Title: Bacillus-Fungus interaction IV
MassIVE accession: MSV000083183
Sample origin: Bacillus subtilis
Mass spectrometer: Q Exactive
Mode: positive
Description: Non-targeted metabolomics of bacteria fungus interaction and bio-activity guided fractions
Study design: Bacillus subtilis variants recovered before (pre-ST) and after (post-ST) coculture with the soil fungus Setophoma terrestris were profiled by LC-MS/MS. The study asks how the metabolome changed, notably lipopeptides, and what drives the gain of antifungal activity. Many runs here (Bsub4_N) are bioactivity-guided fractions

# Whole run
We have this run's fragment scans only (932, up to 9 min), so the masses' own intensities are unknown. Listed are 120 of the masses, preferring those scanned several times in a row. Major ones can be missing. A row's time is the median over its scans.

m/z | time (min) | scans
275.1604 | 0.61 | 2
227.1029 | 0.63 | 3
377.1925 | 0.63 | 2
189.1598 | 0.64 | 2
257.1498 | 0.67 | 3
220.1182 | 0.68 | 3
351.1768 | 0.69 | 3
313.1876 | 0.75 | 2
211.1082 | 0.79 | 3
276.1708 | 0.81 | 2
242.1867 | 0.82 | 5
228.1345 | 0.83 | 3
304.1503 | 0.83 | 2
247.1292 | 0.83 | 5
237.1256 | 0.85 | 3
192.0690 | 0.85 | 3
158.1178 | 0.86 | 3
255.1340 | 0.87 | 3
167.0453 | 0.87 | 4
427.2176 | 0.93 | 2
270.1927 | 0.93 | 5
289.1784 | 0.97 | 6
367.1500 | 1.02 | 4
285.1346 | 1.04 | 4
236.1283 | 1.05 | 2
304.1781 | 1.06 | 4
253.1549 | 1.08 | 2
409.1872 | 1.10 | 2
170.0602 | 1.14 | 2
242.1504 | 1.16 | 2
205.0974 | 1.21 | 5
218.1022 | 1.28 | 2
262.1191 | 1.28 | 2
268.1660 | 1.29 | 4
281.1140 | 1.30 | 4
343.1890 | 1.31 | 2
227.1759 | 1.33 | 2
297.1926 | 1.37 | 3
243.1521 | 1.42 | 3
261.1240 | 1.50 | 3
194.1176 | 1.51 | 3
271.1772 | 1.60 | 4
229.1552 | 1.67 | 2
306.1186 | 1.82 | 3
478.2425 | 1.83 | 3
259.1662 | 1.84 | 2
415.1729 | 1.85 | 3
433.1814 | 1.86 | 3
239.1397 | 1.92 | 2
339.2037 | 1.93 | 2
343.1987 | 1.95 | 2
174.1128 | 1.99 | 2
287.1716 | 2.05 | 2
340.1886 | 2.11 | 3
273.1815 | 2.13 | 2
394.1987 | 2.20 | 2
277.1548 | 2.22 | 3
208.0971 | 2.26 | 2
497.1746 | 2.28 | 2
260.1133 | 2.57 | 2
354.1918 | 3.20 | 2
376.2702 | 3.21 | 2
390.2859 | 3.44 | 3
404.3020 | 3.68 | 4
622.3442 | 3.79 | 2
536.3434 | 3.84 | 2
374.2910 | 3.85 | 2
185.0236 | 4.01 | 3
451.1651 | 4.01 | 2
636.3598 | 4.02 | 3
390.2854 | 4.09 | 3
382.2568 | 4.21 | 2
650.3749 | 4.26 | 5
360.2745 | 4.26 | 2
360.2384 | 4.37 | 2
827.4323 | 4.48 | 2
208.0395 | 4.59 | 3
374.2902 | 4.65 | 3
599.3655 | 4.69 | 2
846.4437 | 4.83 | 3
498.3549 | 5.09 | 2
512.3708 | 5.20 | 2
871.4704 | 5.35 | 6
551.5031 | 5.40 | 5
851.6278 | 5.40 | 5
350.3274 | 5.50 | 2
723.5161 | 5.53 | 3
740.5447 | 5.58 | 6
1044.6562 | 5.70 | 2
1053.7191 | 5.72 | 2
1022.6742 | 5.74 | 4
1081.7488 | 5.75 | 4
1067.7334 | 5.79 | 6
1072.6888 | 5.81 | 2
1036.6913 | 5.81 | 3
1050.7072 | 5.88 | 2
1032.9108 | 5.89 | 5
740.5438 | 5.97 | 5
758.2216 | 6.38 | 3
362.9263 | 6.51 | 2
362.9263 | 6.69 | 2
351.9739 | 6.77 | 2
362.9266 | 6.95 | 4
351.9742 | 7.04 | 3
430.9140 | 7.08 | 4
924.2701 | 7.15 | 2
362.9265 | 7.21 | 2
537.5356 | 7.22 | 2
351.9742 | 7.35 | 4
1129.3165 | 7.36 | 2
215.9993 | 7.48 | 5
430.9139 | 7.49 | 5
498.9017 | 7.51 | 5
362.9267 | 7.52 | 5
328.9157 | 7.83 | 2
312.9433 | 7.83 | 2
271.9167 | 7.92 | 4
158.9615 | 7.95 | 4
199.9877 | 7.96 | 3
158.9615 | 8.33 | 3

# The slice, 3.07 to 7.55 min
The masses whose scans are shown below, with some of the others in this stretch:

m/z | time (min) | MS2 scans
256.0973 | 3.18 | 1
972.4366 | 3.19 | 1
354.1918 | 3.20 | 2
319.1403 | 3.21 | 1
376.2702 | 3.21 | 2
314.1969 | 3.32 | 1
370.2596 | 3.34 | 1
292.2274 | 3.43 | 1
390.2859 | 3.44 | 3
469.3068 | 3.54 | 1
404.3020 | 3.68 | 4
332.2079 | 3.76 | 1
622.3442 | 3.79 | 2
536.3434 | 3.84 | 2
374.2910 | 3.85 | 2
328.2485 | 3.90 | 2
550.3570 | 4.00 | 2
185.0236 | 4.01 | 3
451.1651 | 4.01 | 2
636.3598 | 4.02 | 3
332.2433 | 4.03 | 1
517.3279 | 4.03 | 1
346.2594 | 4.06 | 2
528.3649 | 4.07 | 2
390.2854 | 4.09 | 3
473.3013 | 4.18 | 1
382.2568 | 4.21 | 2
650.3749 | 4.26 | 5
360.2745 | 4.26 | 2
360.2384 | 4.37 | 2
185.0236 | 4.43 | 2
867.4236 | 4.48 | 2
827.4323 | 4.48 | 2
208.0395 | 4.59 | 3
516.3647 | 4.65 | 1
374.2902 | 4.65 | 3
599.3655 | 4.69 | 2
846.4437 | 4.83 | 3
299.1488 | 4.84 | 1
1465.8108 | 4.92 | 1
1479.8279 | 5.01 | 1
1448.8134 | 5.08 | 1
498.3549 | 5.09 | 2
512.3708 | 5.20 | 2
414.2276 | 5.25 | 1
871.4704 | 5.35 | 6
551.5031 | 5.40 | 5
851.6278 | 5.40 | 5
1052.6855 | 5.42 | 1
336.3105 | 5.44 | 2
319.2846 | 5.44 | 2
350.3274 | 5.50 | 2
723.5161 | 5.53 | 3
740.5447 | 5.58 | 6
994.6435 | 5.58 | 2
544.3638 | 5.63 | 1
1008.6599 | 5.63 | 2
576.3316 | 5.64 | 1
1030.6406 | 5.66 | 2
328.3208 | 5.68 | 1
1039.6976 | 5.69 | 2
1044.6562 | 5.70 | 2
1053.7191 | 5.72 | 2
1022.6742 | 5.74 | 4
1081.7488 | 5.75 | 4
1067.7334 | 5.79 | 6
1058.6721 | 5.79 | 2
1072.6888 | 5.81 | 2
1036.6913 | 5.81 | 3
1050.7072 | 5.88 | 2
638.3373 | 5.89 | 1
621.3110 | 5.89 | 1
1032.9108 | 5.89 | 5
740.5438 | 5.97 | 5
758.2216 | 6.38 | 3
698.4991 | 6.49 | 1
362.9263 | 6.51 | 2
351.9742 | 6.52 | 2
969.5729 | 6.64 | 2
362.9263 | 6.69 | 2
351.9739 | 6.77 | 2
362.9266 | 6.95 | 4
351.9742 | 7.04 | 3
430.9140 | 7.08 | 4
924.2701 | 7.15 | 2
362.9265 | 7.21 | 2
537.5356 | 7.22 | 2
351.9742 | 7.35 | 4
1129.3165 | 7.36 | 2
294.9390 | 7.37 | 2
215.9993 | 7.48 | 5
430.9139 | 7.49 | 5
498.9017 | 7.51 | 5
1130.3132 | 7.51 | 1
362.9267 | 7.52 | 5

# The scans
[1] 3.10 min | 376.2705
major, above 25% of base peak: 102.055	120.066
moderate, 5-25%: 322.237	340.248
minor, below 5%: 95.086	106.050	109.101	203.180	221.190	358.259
Ion C19H38NO6+, likely [M+H]+ of C19H37NO6; structure open.
Annotated peaks: m/z 102.055 C4H8NO2+; m/z 120.066 C4H10NO3+; m/z 203.180 C15H23+; m/z 322.237 C19H32NO3+ (loss of 3 H2O); m/z 340.248 C19H34NO4+ (loss of 2 H2O)

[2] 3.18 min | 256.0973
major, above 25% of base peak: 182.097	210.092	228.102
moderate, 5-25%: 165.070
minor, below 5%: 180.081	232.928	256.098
Ion C15H14NO3+, likely [M+H]+ of C15H13NO3; structure open.
Structure candidates for C15H13NO3 [M+H]+, most likely first: O=Cc1ccc2n1C(Cc1ccccc1)C(=O)OC2: 31%; none of these: 69%
Annotated peaks: m/z 165.070 C13H9+ (loss of C2H5NO3); m/z 180.081 C13H10N+ (loss of C2H4O3); m/z 182.097 C13H12N+ (loss of C2H2O3); m/z 210.092 C14H12NO+ (loss of CH2O2); m/z 228.102 C14H14NO2+ (loss of CO); m/z 256.098 precursor

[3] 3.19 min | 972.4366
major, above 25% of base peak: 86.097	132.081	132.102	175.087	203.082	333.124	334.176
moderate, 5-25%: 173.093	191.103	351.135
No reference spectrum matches. Formula: undetermined. Low-mass fragments fit 132.102 C6H14NO2+, 132.081 C9H10N+, 86.097 C5H12N+.

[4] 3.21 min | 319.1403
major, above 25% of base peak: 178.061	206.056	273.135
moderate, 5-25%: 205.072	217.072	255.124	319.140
Ion C15H19N4O4+, likely [M+H]+ of C15H18N4O4; structure open. Class: Carboxylic acids and derivatives.
Structure candidates for C15H18N4O4 [M+H]+, most likely first: CCC(C)C(NC(=O)c1ccc2nc(C)[nH]c(=O)c2n1)C(=O)O (in silico): 15%; none of these: 85%
Annotated peaks: m/z 178.061 C8H8N3O2+; m/z 205.072 C9H9N4O2+; m/z 206.056 C9H8N3O3+; m/z 217.072 C10H9N4O2+; m/z 255.124 C14H15N4O+ (loss of CH2O2 + H2O); m/z 273.135 C14H17N4O2+ (loss of CH2O2); m/z 319.140 precursor

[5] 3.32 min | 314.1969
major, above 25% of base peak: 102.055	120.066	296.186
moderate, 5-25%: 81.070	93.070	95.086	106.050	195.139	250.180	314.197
Level 3: related to FA 11:1 amide of threonine, with +CO (+27.9949 Da). So [M+H]+ of C16H27NO5. The scaffold is a hypothesis.
Annotated peaks: m/z 81.070 C6H9+; m/z 93.070 C7H9+; m/z 95.086 C7H11+; m/z 102.055 C4H8NO2+; m/z 120.066 C4H10NO3+; m/z 195.139 C12H19O2+; m/z 250.180 C15H24NO2+ (loss of CH2O2 + H2O); m/z 296.186 C16H26NO4+ (loss of H2O); m/z 314.197 precursor

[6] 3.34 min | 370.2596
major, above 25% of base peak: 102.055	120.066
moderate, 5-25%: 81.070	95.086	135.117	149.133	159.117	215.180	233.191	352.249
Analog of FA 15:1 amide of threonine; mass difference +27.9949, +CO. That gives C20H35NO5 ([M+H]+). Treat the relationship as a lead only.
Annotated peaks: m/z 81.070 C6H9+; m/z 95.086 C7H11+; m/z 102.055 C4H8NO2+; m/z 120.066 C4H10NO3+; m/z 135.117 C10H15+; m/z 149.133 C11H17+; m/z 233.191 C16H25O+; m/z 352.249 C20H34NO4+ (loss of H2O)

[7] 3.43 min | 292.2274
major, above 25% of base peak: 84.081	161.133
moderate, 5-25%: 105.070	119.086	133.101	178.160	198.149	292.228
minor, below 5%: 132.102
The ion is C18H30NO2+.
Annotated peaks: m/z 84.081 C5H10N+; m/z 105.070 C8H9+; m/z 119.086 C9H11+; m/z 133.101 C10H13+; m/z 161.133 C12H17+; m/z 178.160 C12H20N+; m/z 198.149 C11H20NO2+ (loss of C7H10); m/z 292.228 precursor

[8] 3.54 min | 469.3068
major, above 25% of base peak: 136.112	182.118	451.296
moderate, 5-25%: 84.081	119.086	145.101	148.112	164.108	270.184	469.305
The ion is C28H41N2O4+.
Annotated peaks: m/z 84.081 C5H10N+; m/z 119.086 C9H11+; m/z 136.112 C9H14N+; m/z 145.101 C11H13+; m/z 148.112 C10H14N+; m/z 164.108 C10H14NO+; m/z 182.118 C10H16NO2+; m/z 451.296 C28H39N2O3+ (loss of H2O); m/z 469.305 precursor

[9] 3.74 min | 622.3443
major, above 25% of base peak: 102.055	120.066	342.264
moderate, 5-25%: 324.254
Ion C29H52NO13+, likely [M+H]+ of C29H51NO13; structure open.
Annotated peaks: m/z 102.055 C4H8NO2+; m/z 120.066 C4H10NO3+; m/z 324.254 C19H34NO3+; m/z 342.264 C19H36NO4+

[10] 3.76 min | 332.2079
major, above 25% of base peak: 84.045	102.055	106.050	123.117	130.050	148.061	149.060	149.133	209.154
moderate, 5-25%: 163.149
Ion C16H30NO6+, likely [M+H]+ of C16H29NO6; structure open.
Structure candidates for C16H29NO6 [M+H]+, most likely first: 3-hydroxyundecanoyl glutamic acid, CCCCCCCCC(O)CC(=O)NC(CCC(=O)O)C(=O)O (in silico): 12%; none of these: 88%
Annotated peaks: m/z 84.045 C4H6NO+; m/z 102.055 C4H8NO2+; m/z 106.050 C3H8NO3+; m/z 123.117 C9H15+; m/z 130.050 C5H8NO3+; m/z 148.061 C5H10NO4+; m/z 149.060 C9H9O2+; m/z 149.133 C11H17+; m/z 163.149 C12H19+; m/z 209.154 C13H21O2+

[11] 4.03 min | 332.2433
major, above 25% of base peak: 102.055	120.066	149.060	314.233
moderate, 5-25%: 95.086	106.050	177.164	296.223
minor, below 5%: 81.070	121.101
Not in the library, but it fragments like FA 13:1 amide of threonine offset by +18.0106 = +H2O. Ion formula C17H34NO5+. Most simply water added: a hydrated form, or a less dehydrated ion of the same compound, position undetermined. The link is tentative.
Annotated peaks: m/z 81.070 C6H9+; m/z 95.086 C7H11+; m/z 102.055 C4H8NO2+; m/z 120.066 C4H10NO3+; m/z 121.101 C9H13+; m/z 177.164 C13H21+; m/z 296.223 C17H30NO3+ (loss of 2 H2O); m/z 314.233 C17H32NO4+ (loss of H2O)

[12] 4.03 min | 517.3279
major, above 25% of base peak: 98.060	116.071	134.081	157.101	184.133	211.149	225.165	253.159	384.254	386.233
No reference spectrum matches. Candidate ion formulas, none certain: C29H45N2O6+, score 0.81. Top candidate: [M+H]+ of C29H44N2O6. If C29H45N2O6+: fragments: 386.233 C23H32NO4+, 384.254 C24H34NO3+, 253.159 C18H21O+, 225.165 C17H21+, 211.149 C16H19+, 184.133 C10H18NO2+, 157.101 C12H13+, 134.081 C5H12NO3+, 116.071 C5H10NO2+, 98.060 C5H8NO+.

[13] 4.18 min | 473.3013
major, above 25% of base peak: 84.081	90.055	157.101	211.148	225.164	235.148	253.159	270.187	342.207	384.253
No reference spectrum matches. Candidate ion formulas, none certain: C27H41N2O5+, score 0.77. Top candidate: [M+H]+ of C27H40N2O5. If C27H41N2O5+: assigned product ions: 384.253 C24H34NO3+, 342.207 C21H28NO3+, 270.187 C18H24NO+, 253.159 C18H21O+, 235.148 C18H19+, 225.164 C17H21+, 211.148 C16H19+, 157.101 C12H13+, 90.055 C3H8NO2+, 84.081 C5H10N+.

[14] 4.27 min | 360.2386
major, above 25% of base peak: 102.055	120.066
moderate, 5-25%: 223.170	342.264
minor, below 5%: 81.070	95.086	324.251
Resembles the [M+H]+ spectrum of FA 13:1 amide of threonine (m/z 314.2326); the precursor differs by +CH2O2. That gives C18H33NO6 ([M+H]+). Treat the relationship as a lead only.
Annotated peaks: m/z 81.070 C6H9+; m/z 95.086 C7H11+; m/z 102.055 C4H8NO2+; m/z 120.066 C4H10NO3+; m/z 223.170 C14H23O2+

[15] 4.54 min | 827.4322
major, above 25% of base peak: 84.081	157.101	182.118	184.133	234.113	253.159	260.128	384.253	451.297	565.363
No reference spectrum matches. Formula: undetermined. Low-mass fragments fit 157.101 C12H13+, 84.081 C5H10N+.

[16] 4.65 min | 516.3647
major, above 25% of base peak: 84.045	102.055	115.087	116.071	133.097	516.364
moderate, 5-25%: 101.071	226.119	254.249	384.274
Ion C26H50N3O7+, likely [M+H]+ of C26H49N3O7; structure open.
Annotated peaks: m/z 84.045 C4H6NO+; m/z 101.071 C4H9N2O+; m/z 102.055 C4H8NO2+; m/z 115.087 C5H11N2O+; m/z 116.071 C5H10NO2+; m/z 133.097 C5H13N2O2+; m/z 226.119 C10H16N3O3+; m/z 254.249 C16H32NO+; m/z 384.274 C21H38NO5+; m/z 516.364 precursor

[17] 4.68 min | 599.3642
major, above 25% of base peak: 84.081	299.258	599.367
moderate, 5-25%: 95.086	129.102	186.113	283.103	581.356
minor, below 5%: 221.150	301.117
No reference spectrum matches. Candidate ion formulas, none certain: C29H51N4O9+, score 0.14. Low-mass fragments fit 95.086 C7H11+, 84.081 C5H10N+.

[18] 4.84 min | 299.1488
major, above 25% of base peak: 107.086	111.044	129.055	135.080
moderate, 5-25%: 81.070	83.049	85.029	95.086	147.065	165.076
Ion C15H23O6+, likely [M+H]+ of C15H22O6; structure open.
Structure candidates for C15H22O6 [M+H]+, most likely first: Cc1ccc(C2OCC(O)C(C(O)C(O)CO)O2)cc1C: 10%; Cc1ccc(C2OC(CO)C(O)C(C(O)CO)O2)cc1C: 8%; Cc1ccc(C2OCC(O)C(C(O)C(O)CO)O2)c(C)c1: 6%; none of these: 76%
Annotated peaks: m/z 81.070 C6H9+; m/z 83.049 C5H7O+; m/z 85.029 C4H5O2+; m/z 95.086 C7H11+; m/z 107.086 C8H11+; m/z 111.044 C6H7O2+; m/z 129.055 C6H9O3+; m/z 135.080 C9H11O+; m/z 147.065 C6H11O4+; m/z 165.076 C6H13O5+

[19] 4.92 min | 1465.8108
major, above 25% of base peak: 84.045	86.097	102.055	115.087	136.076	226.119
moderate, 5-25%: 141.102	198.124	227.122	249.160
[M+H]+ of C72H110N12O20; a weak lead is CCCCCCCCCCCC(C)CC(O)C(=O)NC(CCC(=O)O)C(=O)NC(CCCN)C(=O)NC1Cc2ccc(cc2)OC(=O)C(C(C)CC)NC(=O)C(Cc2ccc(O)cc2)NC(=O)C(CCC(N)=O)NC(=O)C2CCCN2C(=O)C(C)NC(=O)C(CCC(=O)O)NC(=O)C(C(C)O)NC1=O or something close to it. What was isolated is the M+2 isotope of that ion.

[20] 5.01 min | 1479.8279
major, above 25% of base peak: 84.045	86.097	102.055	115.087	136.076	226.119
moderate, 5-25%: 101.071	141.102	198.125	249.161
The ion is C73H115N12O20+. This ion alone may not settle the call.
Annotated peaks: m/z 84.045 C4H6NO+; m/z 86.097 C5H12N+; m/z 101.071 C4H9N2O+; m/z 102.055 C4H8NO2+; m/z 115.087 C5H11N2O+; m/z 136.076 C8H10NO+; m/z 141.102 C7H13N2O+; m/z 198.125 C9H16N3O2+; m/z 226.119 C10H16N3O3+; m/z 249.161 C14H21N2O2+

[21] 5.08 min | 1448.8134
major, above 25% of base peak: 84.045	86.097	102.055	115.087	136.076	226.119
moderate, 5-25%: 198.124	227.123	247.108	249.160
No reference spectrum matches. Formula: undetermined. Low-mass fragments fit 136.076 C8H10NO+, 115.087 C5H11N2O+, 102.055 C4H8NO2+, 86.097 C5H12N+, 84.045 C4H6NO+.

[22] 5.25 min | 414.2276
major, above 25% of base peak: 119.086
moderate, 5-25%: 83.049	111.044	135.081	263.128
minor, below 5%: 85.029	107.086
The ion is C24H32NO5+.
Annotated peaks: m/z 83.049 C5H7O+; m/z 107.086 C8H11+; m/z 111.044 C6H7O2+; m/z 119.086 C9H11+; m/z 135.081 C9H11O+; m/z 263.128 C15H19O4+

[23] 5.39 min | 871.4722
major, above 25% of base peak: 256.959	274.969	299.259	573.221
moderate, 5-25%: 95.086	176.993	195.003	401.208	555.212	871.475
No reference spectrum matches. Formula: undetermined. Low-mass fragments fit 95.086 C7H11+.

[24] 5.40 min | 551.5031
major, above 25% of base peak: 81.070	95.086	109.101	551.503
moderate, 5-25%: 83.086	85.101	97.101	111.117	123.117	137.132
Best ion formula, uncertain: C35H67O4+.
Annotated peaks: m/z 81.070 C6H9+; m/z 83.086 C6H11+; m/z 85.101 C6H13+; m/z 95.086 C7H11+; m/z 97.101 C7H13+; m/z 109.101 C8H13+; m/z 111.117 C8H15+; m/z 123.117 C9H15+; m/z 137.132 C10H17+; m/z 551.503 precursor

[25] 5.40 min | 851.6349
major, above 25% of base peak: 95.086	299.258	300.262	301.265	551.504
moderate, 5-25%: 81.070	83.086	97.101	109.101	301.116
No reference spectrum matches. Formula: undetermined. Low-mass fragments fit 109.101 C8H13+, 97.101 C7H13+, 95.086 C7H11+, 83.086 C6H11+, 81.070 C6H9+.

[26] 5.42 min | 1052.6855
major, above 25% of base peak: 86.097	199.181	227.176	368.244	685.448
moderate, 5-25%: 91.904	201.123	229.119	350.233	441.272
Level 3: related to the [M+H]+ ion of Surfactin B, CC(C)CCCCCCCCC1CC(=O)NC(CCC(=O)O)C(=O)NC(CC(C)C)C(=O)NC(CC(C)C)C(=O)NC(C(C)C)C(=O)NC(CC(=O)O)C(=O)NC(CC(C)C)C(=O)NC(CC(C)C)C(=O)O1, with +CH2O (+30.0106 Da). That gives C53H93N7O14 ([M+H]+). The scaffold is a hypothesis.
Annotated peaks: m/z 86.097 C5H12N+; m/z 199.181 C11H23N2O+; m/z 201.123 C9H17N2O3+; m/z 227.176 C12H23N2O2+; m/z 229.119 C10H17N2O4+

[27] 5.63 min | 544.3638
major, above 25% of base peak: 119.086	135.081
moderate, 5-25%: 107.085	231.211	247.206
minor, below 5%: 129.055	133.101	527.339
Ion C32H50NO6+, likely [M+NH4]+ of C32H46O6; structure open.
Annotated peaks: m/z 107.085 C8H11+; m/z 119.086 C9H11+; m/z 129.055 C6H9O3+; m/z 135.081 C9H11O+; m/z 231.211 C17H27+; m/z 247.206 C17H27O+

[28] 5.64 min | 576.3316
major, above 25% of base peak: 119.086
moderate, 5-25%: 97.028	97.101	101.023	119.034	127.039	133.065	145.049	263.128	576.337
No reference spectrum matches. Candidate ion formulas, none certain: C28H51NO9P+, score 0.39; C35H46NO6+, score 0.34. Low-mass fragments fit 127.039 C6H7O3+, 119.086 C9H11+, 101.023 C4H5O3+, 97.101 C7H13+.

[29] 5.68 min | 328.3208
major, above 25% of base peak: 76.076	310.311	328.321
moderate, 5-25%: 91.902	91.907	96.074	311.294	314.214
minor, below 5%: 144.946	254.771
The ion is C20H42NO2+.
Annotated peaks: m/z 76.076 C3H10NO+; m/z 310.311 C20H40NO+ (loss of H2O); m/z 311.294 C20H39O2+ (loss of NH3); m/z 328.321 precursor

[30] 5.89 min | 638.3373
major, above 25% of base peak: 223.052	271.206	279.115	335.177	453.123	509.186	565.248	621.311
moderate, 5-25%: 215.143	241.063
Tentatively CC(C)(C)c1ccc(OP2OCC3(CO2)COP(=O)(Oc2ccc(C(C)(C)C)cc2C(C)(C)C)OC3)c(C(C)(C)C)c1 (C33H50O7P2, [M+NH4]+).
Structure candidates for C33H50O7P2 [M+NH4]+, most likely first: CC(C)(C)c1ccc(OP2OCC3(CO2)COP(=O)(Oc2ccc(C(C)(C)C)cc2C(C)(C)C)OC3)c(C(C)(C)C)c1: 55%; none of these: 45%
Annotated peaks: m/z 215.143 C15H19O+; m/z 223.052 C11H12O3P+; m/z 241.063 C11H14O4P+; m/z 271.206 C19H27O+; m/z 279.115 C15H20O3P+; m/z 335.177 C19H28O3P+; m/z 453.123 C21H27O7P2+; m/z 509.186 C25H35O7P2+; m/z 565.248 C29H43O7P2+ (loss of C4H11N); m/z 621.311 C33H51O7P2+ (loss of NH3)

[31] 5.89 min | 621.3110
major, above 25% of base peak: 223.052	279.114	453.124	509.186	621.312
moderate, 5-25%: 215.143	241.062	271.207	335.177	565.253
Appears at about the same time as scan 30, and together they fit one molecule, C33H50O7P2, as [M+NH4]+ there and [M+H]+ here. So this ion is probably C33H51O7P2+.
Annotated peaks: m/z 215.143 C15H19O+; m/z 223.052 C11H12O3P+; m/z 241.062 C11H14O4P+; m/z 271.207 C19H27O+; m/z 279.114 C15H20O3P+; m/z 335.177 C19H28O3P+; m/z 453.124 C21H27O7P2+; m/z 509.186 C25H35O7P2+; m/z 621.312 precursor

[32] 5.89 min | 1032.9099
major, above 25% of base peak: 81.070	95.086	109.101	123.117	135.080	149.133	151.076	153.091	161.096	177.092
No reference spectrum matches. Formula: undetermined. Low-mass fragments fit 149.133 C11H17+, 123.117 C9H15+, 109.101 C8H13+, 95.086 C7H11+, 81.070 C6H9+.

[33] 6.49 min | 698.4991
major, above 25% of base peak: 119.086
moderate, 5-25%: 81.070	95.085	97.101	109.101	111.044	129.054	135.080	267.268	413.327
[M+NH4]+ of C42H64O7; a weak lead is CCCCCCCCCCCCCCCCCC(=O)OCC(O)C1OC(c2ccc(C)c(C)c2)OC2COC(c3ccc(C)c(C)c3)OC21 or something close to it.
Annotated peaks: m/z 81.070 C6H9+; m/z 95.085 C7H11+; m/z 97.101 C7H13+; m/z 109.101 C8H13+; m/z 111.044 C6H7O2+; m/z 119.086 C9H11+; m/z 129.054 C6H9O3+; m/z 135.080 C9H11O+; m/z 267.268 C18H35O+; m/z 413.327 C24H45O5+

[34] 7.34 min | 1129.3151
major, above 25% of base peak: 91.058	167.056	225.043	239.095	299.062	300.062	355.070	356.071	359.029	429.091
Likely siloxane background ion.

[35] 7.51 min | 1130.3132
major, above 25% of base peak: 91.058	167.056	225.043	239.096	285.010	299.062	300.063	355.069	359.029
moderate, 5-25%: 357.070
Likely siloxane background ion.

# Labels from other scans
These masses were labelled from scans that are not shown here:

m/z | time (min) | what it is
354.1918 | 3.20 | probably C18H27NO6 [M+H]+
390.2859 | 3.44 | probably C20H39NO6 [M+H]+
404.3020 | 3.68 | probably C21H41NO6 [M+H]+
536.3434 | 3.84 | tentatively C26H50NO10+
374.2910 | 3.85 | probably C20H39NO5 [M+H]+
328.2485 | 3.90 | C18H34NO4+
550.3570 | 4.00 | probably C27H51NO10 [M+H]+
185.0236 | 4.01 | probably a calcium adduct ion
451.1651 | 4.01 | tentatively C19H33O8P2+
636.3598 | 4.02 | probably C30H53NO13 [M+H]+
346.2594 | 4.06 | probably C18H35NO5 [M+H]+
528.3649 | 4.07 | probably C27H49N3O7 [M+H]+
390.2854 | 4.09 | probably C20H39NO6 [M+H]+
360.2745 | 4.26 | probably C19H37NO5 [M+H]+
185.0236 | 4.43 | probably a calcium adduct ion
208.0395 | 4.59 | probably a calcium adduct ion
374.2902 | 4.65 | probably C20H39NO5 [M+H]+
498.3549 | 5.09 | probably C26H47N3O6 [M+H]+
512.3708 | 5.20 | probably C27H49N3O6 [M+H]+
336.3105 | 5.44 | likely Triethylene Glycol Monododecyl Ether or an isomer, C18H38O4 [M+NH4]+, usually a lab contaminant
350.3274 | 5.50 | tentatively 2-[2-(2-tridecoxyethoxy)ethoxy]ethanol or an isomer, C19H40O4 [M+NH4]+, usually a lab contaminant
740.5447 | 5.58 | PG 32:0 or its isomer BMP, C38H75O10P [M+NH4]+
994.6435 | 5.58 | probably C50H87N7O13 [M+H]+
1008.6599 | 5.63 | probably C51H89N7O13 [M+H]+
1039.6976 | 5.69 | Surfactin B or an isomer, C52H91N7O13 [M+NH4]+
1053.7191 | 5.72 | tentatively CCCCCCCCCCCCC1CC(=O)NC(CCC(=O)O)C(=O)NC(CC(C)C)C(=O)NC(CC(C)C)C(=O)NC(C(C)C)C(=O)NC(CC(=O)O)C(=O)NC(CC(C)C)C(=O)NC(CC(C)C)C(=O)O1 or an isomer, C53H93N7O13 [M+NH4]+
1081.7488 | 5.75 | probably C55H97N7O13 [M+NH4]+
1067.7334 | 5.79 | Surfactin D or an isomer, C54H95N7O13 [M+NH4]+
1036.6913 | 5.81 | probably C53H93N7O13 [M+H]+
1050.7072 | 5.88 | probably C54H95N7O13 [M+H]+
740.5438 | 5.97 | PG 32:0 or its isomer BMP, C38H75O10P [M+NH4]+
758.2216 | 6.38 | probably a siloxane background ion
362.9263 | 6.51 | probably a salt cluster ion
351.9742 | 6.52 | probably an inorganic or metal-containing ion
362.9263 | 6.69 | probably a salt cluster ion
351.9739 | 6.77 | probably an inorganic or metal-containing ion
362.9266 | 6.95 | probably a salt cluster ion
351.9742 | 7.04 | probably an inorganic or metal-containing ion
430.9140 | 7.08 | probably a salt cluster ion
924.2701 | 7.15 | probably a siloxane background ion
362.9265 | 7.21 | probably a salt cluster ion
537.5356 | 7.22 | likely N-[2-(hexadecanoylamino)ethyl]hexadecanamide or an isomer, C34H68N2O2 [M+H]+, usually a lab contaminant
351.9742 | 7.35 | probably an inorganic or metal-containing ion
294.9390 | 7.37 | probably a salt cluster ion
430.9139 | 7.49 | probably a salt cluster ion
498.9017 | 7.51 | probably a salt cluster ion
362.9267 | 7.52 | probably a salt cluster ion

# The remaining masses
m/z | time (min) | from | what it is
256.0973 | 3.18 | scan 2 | probably C15H13NO3 [M+H]+
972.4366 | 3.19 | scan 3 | unknown
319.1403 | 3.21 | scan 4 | probably C15H18N4O4 [M+H]+
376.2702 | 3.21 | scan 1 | probably C19H37NO6 [M+H]+
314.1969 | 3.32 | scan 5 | probably C16H27NO5 [M+H]+
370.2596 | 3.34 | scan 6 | probably C20H35NO5 [M+H]+
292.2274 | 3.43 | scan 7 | C18H30NO2+
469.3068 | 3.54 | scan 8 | C28H41N2O4+
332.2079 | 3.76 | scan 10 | probably C16H29NO6 [M+H]+
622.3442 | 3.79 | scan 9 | probably C29H51NO13 [M+H]+
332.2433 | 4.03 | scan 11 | C17H34NO5+
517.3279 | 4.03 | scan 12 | unknown
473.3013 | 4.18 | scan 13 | unknown
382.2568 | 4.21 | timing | probably [M+Na]+ of the molecule that gives 360.2745 (C19H37NO5)
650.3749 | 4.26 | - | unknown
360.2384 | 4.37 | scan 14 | probably C18H33NO6 [M+H]+
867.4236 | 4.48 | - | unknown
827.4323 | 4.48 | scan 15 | unknown
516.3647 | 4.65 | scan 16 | probably C26H49N3O7 [M+H]+
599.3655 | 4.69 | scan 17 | unknown
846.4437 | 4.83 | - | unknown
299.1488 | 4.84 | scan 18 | probably C15H22O6 [M+H]+
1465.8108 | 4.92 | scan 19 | perhaps an isotope peak of C72H111N12O20+
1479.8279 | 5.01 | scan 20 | probably C73H115N12O20+
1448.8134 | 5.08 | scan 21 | unknown
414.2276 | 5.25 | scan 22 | C24H32NO5+
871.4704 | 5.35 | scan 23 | unknown
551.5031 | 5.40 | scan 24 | tentatively C35H67O4+
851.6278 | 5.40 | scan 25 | unknown
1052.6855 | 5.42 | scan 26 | probably C53H93N7O14 [M+H]+
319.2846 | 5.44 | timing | probably [M+H]+ of the molecule that gives 336.3105 (likely Triethylene Glycol Monododecyl Ether or an isomer), usually a lab contaminant
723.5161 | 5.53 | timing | probably [M+H]+ of the molecule that gives 740.5447 (PG 32:0 or its isomer BMP)
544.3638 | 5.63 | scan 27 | probably C32H46O6 [M+NH4]+
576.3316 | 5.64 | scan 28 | unknown
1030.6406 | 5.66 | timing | probably [M+Na]+ of the molecule that gives 1008.6599 (C51H89N7O13)
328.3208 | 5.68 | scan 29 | C20H42NO2+
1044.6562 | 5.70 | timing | probably [M+Na]+ of the molecule that gives 1039.6976 (Surfactin B or an isomer)
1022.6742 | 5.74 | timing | probably [M+H]+ of the molecule that gives 1039.6976 (Surfactin B or an isomer)
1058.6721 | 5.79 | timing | probably [M+Na]+ of the molecule that gives 1053.7191 (C53H93N7O13)
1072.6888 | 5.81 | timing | probably [M+Na]+ of the molecule that gives 1067.7334 (Surfactin D or an isomer)
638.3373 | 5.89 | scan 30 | tentatively CC(C)(C)c1ccc(OP2OCC3(CO2)COP(=O)(Oc2ccc(C(C)(C)C)cc2C(C)(C)C)OC3)c(C(C)(C)C)c1, C33H50O7P2 [M+NH4]+, usually a lab contaminant
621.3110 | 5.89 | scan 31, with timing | probably [M+H]+ of the molecule that gives 638.3373 (C33H50O7P2), usually a lab contaminant
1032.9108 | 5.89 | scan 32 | unknown
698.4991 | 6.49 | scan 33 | tentatively CCCCCCCCCCCCCCCCCC(=O)OCC(O)C1OC(c2ccc(C)c(C)c2)OC2COC(c3ccc(C)c(C)c3)OC21 or an isomer, C42H64O7 [M+NH4]+
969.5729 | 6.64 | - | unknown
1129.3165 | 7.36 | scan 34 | probably a siloxane background ion
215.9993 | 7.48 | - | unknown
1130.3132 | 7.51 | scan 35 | probably a siloxane background ion

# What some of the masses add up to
- At 4.26 min, 2 masses probably come from one molecule, C19H37NO5: 360.2745 [M+H]+ and 382.2568 [M+Na]+.
- At 5.44 min, 2 masses probably come from one molecule, likely Triethylene Glycol Monododecyl Ether or an isomer (C18H38O4), usually a lab contaminant: 336.3105 [M+NH4]+ and 319.2846 [M+H]+.
- At 5.58 min, 2 masses probably come from one molecule, PG 32:0 or its isomer BMP (C38H75O10P): 740.5447 [M+NH4]+ and 723.5161 [M+H]+.
- At 5.63 min, 2 masses probably come from one molecule, C51H89N7O13: 1008.6599 [M+H]+ and 1030.6406 [M+Na]+.
- At 5.69 min, 3 masses probably come from one molecule, Surfactin B or an isomer (C52H91N7O13): 1039.6976 [M+NH4]+, 1022.6742 [M+H]+ and 1044.6562 [M+Na]+.
- At 5.72 min, 2 masses probably come from one molecule, tentatively CCCCCCCCCCCCC1CC(=O)NC(CCC(=O)O)C(=O)NC(CC(C)C)C(=O)NC(CC(C)C)C(=O)NC(C(C)C)C(=O)NC(CC(=O)O)C(=O)NC(CC(C)C)C(=O)NC(CC(C)C)C(=O)O1 or an isomer (C53H93N7O13): 1053.7191 [M+NH4]+ and 1058.6721 [M+Na]+.
- At 5.79 min, 2 masses probably come from one molecule, Surfactin D or an isomer (C54H95N7O13): 1067.7334 [M+NH4]+ and 1072.6888 [M+Na]+.
- At 5.89 min, 2 masses probably come from one molecule, tentatively CC(C)(C)c1ccc(OP2OCC3(CO2)COP(=O)(Oc2ccc(C(C)(C)C)cc2C(C)(C)C)OC3)c(C(C)(C)C)c1 (C33H50O7P2), usually a lab contaminant: 638.3373 [M+NH4]+ and 621.3110 [M+H]+.